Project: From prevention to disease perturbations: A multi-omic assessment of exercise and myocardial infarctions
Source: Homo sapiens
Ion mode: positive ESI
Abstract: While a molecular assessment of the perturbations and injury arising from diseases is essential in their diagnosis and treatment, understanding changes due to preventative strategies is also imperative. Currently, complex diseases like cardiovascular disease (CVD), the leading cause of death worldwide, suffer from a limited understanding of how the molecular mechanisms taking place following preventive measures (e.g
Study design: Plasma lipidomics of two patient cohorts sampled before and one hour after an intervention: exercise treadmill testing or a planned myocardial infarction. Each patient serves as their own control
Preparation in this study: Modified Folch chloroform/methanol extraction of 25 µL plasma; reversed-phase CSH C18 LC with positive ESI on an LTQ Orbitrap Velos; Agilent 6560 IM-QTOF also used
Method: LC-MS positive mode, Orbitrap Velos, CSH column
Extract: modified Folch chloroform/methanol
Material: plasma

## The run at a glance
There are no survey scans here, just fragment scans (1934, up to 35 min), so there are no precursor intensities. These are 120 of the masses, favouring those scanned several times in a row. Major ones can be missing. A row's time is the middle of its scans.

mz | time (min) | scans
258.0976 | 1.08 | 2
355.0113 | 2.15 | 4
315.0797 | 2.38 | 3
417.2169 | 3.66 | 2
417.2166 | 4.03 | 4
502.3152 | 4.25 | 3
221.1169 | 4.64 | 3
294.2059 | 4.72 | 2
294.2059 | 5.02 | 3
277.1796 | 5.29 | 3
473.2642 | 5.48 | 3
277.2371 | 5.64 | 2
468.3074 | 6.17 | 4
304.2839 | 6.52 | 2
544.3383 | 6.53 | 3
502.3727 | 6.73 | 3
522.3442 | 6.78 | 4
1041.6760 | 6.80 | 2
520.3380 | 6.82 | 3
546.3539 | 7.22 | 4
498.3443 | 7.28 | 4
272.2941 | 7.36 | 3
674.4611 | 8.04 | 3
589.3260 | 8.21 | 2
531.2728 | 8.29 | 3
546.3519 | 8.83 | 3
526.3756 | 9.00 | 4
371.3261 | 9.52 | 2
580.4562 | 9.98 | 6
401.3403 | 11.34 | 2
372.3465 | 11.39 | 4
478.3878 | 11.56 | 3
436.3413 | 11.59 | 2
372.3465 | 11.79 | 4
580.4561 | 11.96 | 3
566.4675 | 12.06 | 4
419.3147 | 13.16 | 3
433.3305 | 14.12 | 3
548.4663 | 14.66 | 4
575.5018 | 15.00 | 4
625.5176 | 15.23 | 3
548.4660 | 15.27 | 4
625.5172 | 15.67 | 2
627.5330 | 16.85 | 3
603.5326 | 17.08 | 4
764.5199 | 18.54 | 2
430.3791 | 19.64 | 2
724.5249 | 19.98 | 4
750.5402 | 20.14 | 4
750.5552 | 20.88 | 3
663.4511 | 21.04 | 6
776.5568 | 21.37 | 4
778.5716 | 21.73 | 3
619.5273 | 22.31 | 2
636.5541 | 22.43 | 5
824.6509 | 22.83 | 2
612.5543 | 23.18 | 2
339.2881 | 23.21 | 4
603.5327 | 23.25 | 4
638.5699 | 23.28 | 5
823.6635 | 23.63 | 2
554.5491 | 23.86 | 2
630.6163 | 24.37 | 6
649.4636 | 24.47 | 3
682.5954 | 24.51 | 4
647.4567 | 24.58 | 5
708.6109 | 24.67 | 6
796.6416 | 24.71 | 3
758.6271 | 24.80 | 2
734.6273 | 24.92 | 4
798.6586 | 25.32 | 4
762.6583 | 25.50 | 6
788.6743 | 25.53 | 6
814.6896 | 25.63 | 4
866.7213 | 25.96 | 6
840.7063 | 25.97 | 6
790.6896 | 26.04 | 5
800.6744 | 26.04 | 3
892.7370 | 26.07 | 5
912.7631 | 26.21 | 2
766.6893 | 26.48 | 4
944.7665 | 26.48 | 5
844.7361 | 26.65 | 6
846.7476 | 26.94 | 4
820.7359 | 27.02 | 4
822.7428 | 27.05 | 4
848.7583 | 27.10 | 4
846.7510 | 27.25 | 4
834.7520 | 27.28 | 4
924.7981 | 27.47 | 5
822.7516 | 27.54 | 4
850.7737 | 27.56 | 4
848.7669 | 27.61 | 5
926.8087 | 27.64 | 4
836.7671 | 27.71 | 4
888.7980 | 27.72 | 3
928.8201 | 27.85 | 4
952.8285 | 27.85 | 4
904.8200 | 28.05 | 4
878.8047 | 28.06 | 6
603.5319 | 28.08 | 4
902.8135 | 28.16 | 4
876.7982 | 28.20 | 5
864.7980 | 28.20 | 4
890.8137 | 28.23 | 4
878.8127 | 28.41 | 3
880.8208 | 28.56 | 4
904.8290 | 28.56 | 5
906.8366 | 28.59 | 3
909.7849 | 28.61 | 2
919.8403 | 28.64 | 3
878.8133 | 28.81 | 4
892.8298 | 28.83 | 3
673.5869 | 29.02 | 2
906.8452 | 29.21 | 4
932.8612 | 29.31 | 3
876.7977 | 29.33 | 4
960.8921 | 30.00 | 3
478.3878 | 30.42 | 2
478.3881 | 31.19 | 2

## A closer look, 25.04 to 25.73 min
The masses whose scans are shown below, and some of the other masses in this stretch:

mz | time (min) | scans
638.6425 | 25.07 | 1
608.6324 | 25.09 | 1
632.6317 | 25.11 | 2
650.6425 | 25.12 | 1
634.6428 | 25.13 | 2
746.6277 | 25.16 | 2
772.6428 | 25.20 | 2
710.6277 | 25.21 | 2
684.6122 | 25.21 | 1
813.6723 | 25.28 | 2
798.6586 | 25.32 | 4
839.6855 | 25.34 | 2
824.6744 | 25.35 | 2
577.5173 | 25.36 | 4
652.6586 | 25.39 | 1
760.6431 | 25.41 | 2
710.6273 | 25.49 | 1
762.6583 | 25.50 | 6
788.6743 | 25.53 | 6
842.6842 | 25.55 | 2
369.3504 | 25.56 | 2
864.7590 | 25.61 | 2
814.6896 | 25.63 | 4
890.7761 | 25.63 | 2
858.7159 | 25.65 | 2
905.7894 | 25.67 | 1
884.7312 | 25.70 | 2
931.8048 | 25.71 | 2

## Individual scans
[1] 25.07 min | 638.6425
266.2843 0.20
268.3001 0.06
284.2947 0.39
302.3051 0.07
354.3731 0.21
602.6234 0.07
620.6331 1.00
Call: Likely the lipid Cer 41:0;O2 (C41H83NO3, [M+H]+). Estimated probability 0.82.
Fragment ions:
  266.2843 C18H36N+
  268.3001 C18H38N+
  284.2947 C18H38NO+
  302.3051 C18H40NO2+
  354.3731 C23H48NO+
  602.6234 C41H80NO+ (2 H2O lost)
  620.6331 C41H82NO2+ (H2O lost)

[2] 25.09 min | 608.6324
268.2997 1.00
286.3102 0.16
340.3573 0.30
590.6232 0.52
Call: C40H82NO2+; most likely C40H81NO2 as [M+H]+. No structure assigned. Estimated probability 1.00. Class: Fatty Acyls.
Fragment ions:
  268.2997 C18H38N+
  286.3102 C18H40NO+
  340.3573 C22H46NO+
  590.6232 C40H80NO+ (H2O lost)

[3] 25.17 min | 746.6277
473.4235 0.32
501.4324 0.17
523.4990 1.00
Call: The ion is C46H84NO6+. A better scan would help confirm this.

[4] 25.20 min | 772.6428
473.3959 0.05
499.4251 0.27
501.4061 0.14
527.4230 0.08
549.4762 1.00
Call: The ion is C48H86NO6+. Estimated probability 0.95. Class: Glycerolipids. A better scan would help confirm this.
Fragment ions:
  549.4762 C34H63NO4+•

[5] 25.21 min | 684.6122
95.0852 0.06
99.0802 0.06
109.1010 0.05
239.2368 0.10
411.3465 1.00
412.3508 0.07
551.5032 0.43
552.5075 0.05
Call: [M+NH4]+ of TG 38:0, C41H78O6 (rule-based lipid annotation). Only the total of carbons and double bonds is known.
Fragment ions:
  95.0852 C7H11+
  99.0802 C6H11O+
  109.1010 C8H13+
  239.2368 C16H31O+
  411.3465 C25H47O4+
  551.5032 C35H67O4+

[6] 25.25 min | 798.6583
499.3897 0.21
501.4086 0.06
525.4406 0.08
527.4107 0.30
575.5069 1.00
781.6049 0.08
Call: The ion is C50H88NO6+. Estimated probability 0.90. Class: Glycerolipids. A better scan would help confirm this.
Fragment ions:
  527.4107 C34H55O4+
  575.5069 C40H65NO+•

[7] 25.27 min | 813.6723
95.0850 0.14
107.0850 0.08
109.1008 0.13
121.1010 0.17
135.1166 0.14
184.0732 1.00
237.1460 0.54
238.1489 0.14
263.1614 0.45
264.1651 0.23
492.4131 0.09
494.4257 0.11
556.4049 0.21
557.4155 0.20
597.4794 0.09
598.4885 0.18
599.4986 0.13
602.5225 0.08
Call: Fragments with one fitting formula: 135.1166 C10H15+, 121.1010 C9H13+, 109.1008 C8H13+, 107.0850 C8H11+, 95.0850 C7H11+.

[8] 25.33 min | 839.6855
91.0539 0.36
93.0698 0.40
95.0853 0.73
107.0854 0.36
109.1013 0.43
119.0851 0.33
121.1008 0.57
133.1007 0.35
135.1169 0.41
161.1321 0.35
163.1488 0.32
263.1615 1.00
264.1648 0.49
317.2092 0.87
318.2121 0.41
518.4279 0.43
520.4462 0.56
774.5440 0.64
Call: The ion is C52H91N2O6+. Another ion of the same compound would help confirm this. Estimated probability 0.91.
Fragment ions:
  91.0539 C7H7+
  93.0698 C7H9+
  95.0853 C7H11+
  107.0854 C8H11+
  109.1013 C8H13+
  119.0851 C9H11+
  121.1008 C9H13+
  133.1007 C10H13+
  135.1169 C10H15+
  161.1321 C12H17+
  163.1488 C12H19+

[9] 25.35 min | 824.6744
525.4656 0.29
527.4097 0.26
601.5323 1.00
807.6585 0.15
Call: Tentative composition C52H90NO6+.
Fragment ions:
  525.4656 C36H61O2+
  527.4097 C34H55O4+
  601.5323 C43H69O+

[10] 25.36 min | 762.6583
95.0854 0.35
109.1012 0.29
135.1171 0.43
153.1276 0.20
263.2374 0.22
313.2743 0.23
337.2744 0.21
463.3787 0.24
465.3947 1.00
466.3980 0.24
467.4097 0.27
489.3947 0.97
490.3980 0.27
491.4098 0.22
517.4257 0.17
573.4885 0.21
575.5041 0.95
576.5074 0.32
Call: [M+NH4]+ of TG 44:3, C47H84O6 (rule-based lipid annotation).
Fragment ions:
  95.0854 C7H11+
  109.1012 C8H13+
  135.1171 C10H15+
  153.1276 C10H17O+
  263.2374 C18H31O+
  313.2743 C19H37O3+
  337.2744 C21H37O3+
  463.3787 C29H51O4+
  465.3947 C29H53O4+
  467.4097 C29H55O4+
  489.3947 C31H53O4+
  491.4098 C31H55O4+
  517.4257 C33H57O4+
  573.4885 C37H65O4+
  575.5041 C37H67O4+

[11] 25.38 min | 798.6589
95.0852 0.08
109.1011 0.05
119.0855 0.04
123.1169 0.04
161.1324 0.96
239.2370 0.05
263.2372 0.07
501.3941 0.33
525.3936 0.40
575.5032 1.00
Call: Tentative composition C50H88NO6+.
Fragment ions:
  95.0852 C7H11+
  109.1011 C8H13+
  119.0855 C9H11+
  123.1169 C9H15+
  161.1324 C12H17+
  239.2370 C16H31O+
  263.2372 C18H31O+
  501.3941 C32H53O4+
  525.3936 C34H53O4+
  575.5032 C37H67O4+

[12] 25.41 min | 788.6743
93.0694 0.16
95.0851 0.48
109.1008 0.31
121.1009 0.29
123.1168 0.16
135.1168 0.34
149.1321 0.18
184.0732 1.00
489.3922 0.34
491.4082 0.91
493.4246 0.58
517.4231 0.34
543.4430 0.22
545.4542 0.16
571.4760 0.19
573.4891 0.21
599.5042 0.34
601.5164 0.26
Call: Level 3: TG 46:4 | C49H86O6 | [M+NH4]+.
Fragment ions:
  93.0694 C7H9+
  95.0851 C7H11+
  109.1008 C8H13+
  121.1009 C9H13+
  123.1168 C9H15+
  135.1168 C10H15+
  149.1321 C11H17+
  489.3922 C31H53O4+
  491.4082 C31H55O4+
  493.4246 C31H57O4+
  517.4231 C33H57O4+
  545.4542 C35H61O4+
  573.4891 C37H65O4+
  599.5042 C39H67O4+
  601.5164 C39H69O4+

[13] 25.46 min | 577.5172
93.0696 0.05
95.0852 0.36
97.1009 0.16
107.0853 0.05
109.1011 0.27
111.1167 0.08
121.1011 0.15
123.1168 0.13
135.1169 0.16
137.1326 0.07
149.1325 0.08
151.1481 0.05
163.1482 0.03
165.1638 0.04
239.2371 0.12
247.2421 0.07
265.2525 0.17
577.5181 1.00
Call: The ion is C37H69O4+. Estimated probability 1.00. Class: Glycerolipids.
Fragment ions:
  93.0696 C7H9+
  95.0852 C7H11+
  97.1009 C7H13+
  107.0853 C8H11+
  109.1011 C8H13+
  111.1167 C8H15+
  121.1011 C9H13+
  123.1168 C9H15+
  135.1169 C10H15+
  137.1326 C10H17+
  149.1325 C11H17+
  151.1481 C11H19+
  163.1482 C12H19+
  165.1638 C12H21+
  239.2371 C16H31O+
  247.2421 C18H31+
  265.2525 C18H33O+
  577.5181 C37H69O4+ precursor

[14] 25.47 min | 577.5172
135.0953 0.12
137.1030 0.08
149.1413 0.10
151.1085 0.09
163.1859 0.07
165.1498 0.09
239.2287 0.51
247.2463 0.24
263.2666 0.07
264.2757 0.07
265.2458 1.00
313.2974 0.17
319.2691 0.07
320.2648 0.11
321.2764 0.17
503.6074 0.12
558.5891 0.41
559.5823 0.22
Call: Tentative composition C37H69O4+.

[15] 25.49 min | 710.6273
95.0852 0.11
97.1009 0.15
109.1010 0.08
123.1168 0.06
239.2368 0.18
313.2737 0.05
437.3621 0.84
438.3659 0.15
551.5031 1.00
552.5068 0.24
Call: [M+NH4]+ of TG 40:1, C43H80O6 (rule-based lipid annotation).
Fragment ions:
  95.0852 C7H11+
  97.1009 C7H13+
  109.1010 C8H13+
  123.1168 C9H15+
  239.2368 C16H31O+
  313.2737 C19H37O3+
  437.3621 C27H49O4+
  551.5031 C35H67O4+

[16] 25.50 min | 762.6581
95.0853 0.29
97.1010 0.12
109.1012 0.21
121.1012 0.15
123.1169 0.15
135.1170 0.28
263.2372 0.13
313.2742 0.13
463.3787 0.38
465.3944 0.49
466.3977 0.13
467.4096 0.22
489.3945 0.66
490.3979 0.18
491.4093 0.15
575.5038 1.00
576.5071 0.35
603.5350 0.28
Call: [M+NH4]+ of TG 44:3, C47H84O6 (rule-based lipid annotation).
Fragment ions:
  95.0853 C7H11+
  97.1010 C7H13+
  109.1012 C8H13+
  121.1012 C9H13+
  123.1169 C9H15+
  135.1170 C10H15+
  263.2372 C18H31O+
  313.2742 C19H37O3+
  463.3787 C29H51O4+
  465.3944 C29H53O4+
  467.4096 C29H55O4+
  489.3945 C31H53O4+
  491.4093 C31H55O4+
  575.5038 C37H67O4+
  603.5350 C39H71O4+

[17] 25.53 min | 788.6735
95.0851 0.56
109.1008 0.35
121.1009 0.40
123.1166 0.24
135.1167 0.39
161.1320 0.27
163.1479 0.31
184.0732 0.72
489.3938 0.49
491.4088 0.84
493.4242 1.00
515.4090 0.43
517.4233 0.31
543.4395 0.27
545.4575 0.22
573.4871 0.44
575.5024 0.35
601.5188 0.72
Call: triacylglycerol; TG 46:4; C49H86O6; [M+NH4]+. Only the total of carbons and double bonds is known.
Fragment ions:
  95.0851 C7H11+
  109.1008 C8H13+
  121.1009 C9H13+
  123.1166 C9H15+
  135.1167 C10H15+
  161.1320 C12H17+
  163.1479 C12H19+
  489.3938 C31H53O4+
  491.4088 C31H55O4+
  493.4242 C31H57O4+
  515.4090 C33H55O4+
  517.4233 C33H57O4+
  543.4395 C35H59O4+
  545.4575 C35H61O4+
  573.4871 C37H65O4+
  575.5024 C37H67O4+
  601.5188 C39H69O4+

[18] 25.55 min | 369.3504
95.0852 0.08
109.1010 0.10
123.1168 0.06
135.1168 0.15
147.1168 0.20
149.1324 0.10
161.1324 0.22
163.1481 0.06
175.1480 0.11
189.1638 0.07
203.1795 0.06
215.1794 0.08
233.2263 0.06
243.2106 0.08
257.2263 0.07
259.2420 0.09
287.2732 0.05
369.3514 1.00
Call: The ion is C27H45+. Estimated probability 1.00. Class: Steroids and steroid derivatives.
Fragment ions:
  95.0852 C7H11+
  109.1010 C8H13+
  123.1168 C9H15+
  135.1168 C10H15+
  147.1168 C11H15+
  149.1324 C11H17+
  161.1324 C12H17+
  163.1481 C12H19+
  175.1480 C13H19+
  189.1638 C14H21+
  203.1795 C15H23+
  215.1794 C16H23+
  233.2263 C17H29+
  243.2106 C18H27+
  257.2263 C19H29+
  259.2420 C19H31+
  287.2732 C21H35+ (C6H10 lost)
  369.3514 C27H45+ precursor

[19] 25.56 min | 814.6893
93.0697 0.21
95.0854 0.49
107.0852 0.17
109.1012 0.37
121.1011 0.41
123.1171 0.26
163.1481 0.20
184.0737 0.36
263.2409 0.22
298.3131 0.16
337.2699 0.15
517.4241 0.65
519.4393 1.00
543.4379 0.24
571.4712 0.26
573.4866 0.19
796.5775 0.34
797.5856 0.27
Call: Lipid: TG 48:5 (C51H88O6, [M+NH4]+).
Fragment ions:
  93.0697 C7H9+
  95.0854 C7H11+
  107.0852 C8H11+
  109.1012 C8H13+
  121.1011 C9H13+
  123.1171 C9H15+
  163.1481 C12H19+
  517.4241 C33H57O4+
  519.4393 C33H59O4+
  543.4379 C35H59O4+
  571.4712 C37H63O4+
  573.4866 C37H65O4+

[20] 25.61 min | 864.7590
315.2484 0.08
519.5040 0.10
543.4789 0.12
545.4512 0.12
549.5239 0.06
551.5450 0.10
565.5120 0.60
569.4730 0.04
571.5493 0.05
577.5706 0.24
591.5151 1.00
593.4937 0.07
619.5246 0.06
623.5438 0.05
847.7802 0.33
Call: Tentative composition C53H102NO7+. A better scan would help confirm this.

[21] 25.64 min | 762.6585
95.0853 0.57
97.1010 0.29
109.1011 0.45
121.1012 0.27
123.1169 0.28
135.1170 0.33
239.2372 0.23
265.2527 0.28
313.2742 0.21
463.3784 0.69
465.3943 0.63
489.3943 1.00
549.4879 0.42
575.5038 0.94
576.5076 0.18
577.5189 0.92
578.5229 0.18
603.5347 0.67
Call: Level 3: TG 44:3 | C47H84O6 | [M+NH4]+.
Fragment ions:
  95.0853 C7H11+
  97.1010 C7H13+
  109.1011 C8H13+
  121.1012 C9H13+
  123.1169 C9H15+
  135.1170 C10H15+
  239.2372 C16H31O+
  265.2527 C18H33O+
  313.2742 C19H37O3+
  463.3784 C29H51O4+
  465.3943 C29H53O4+
  489.3943 C31H53O4+
  549.4879 C35H65O4+
  575.5038 C37H67O4+
  577.5189 C37H69O4+
  603.5347 C39H71O4+

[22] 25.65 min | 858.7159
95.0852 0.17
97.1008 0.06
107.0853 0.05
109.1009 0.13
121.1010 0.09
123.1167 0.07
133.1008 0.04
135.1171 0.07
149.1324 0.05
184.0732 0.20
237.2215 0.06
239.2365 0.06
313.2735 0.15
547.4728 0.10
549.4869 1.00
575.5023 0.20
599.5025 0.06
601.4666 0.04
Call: Fragments with one fitting formula: 135.1171 C10H15+, 123.1167 C9H15+, 121.1010 C9H13+, 109.1009 C8H13+, 97.1008 C7H13+, 95.0852 C7H11+.

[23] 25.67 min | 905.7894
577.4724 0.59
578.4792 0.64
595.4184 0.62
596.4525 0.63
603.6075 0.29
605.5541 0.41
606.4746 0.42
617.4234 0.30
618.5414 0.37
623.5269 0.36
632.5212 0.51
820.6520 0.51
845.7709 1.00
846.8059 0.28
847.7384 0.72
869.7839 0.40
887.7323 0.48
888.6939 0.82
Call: Tentative composition C55H105N2O7+. Another ion of the same compound would help confirm this.

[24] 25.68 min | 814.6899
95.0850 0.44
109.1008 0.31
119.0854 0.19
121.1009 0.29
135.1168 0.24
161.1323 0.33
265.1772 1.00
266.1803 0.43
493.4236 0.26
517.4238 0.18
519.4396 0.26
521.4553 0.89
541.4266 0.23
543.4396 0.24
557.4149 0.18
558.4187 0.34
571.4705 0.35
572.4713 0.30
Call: Lipid: TG 48:5 (C51H88O6, [M+NH4]+).
Fragment ions:
  95.0850 C7H11+
  109.1008 C8H13+
  119.0854 C9H11+
  121.1009 C9H13+
  135.1168 C10H15+
  161.1323 C12H17+
  493.4236 C31H57O4+
  517.4238 C33H57O4+
  519.4396 C33H59O4+
  521.4553 C33H61O4+
  541.4266 C35H57O4+
  543.4396 C35H59O4+
  571.4705 C37H63O4+

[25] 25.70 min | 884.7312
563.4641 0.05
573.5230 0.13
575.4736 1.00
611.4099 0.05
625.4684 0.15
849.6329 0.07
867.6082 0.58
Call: Tentative composition C55H98NO7+. Another ion of the same compound would help confirm this. Estimated probability 0.50.
Fragment ions:
  563.4641 C35H63O5+
  573.5230 C38H69O3+
  625.4684 C39H63NO5+•

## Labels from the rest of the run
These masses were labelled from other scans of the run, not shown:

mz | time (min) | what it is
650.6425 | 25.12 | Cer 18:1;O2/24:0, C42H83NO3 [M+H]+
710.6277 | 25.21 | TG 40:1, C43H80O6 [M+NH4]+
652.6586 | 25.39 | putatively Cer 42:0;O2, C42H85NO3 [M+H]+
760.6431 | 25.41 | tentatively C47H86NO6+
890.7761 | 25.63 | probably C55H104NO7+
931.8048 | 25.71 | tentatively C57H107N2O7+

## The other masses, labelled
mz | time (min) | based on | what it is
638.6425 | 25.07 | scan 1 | likely Cer 41:0;O2, C41H83NO3 [M+H]+
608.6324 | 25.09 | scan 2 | probably C40H81NO2 [M+H]+
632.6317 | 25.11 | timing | probably [M+H-H2O]+ of the molecule that gives 650.6425 (Cer 18:1;O2/24:0)
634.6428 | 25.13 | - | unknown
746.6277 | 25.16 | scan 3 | probably C46H84NO6+
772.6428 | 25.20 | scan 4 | probably C48H86NO6+
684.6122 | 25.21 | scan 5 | TG 38:0, C41H78O6 [M+NH4]+
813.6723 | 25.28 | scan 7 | unknown
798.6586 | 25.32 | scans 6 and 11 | probably C50H88NO6+
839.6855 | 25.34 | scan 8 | probably C52H91N2O6+
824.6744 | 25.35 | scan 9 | tentatively C52H90NO6+
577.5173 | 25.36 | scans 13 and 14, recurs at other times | C37H69O4+ (perhaps background, or a peak's tail)
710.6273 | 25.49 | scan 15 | TG 40:1, C43H80O6 [M+NH4]+
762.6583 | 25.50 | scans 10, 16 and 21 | TG 44:3, C47H84O6 [M+NH4]+
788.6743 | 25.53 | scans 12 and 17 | TG 46:4, C49H86O6 [M+NH4]+
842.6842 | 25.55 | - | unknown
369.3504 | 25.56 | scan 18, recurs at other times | C27H45+ (perhaps background, or a peak's tail)
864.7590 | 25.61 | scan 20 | tentatively C53H102NO7+
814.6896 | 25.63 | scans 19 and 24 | TG 48:5, C51H88O6 [M+NH4]+
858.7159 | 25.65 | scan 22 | unknown
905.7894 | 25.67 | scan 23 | tentatively C55H105N2O7+
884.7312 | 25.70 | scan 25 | tentatively C55H98NO7+

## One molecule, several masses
- At 25.12 min, 2 masses probably come from one molecule, Cer 18:1;O2/24:0 (C42H83NO3): 650.6425 [M+H]+ and 632.6317 [M+H-H2O]+.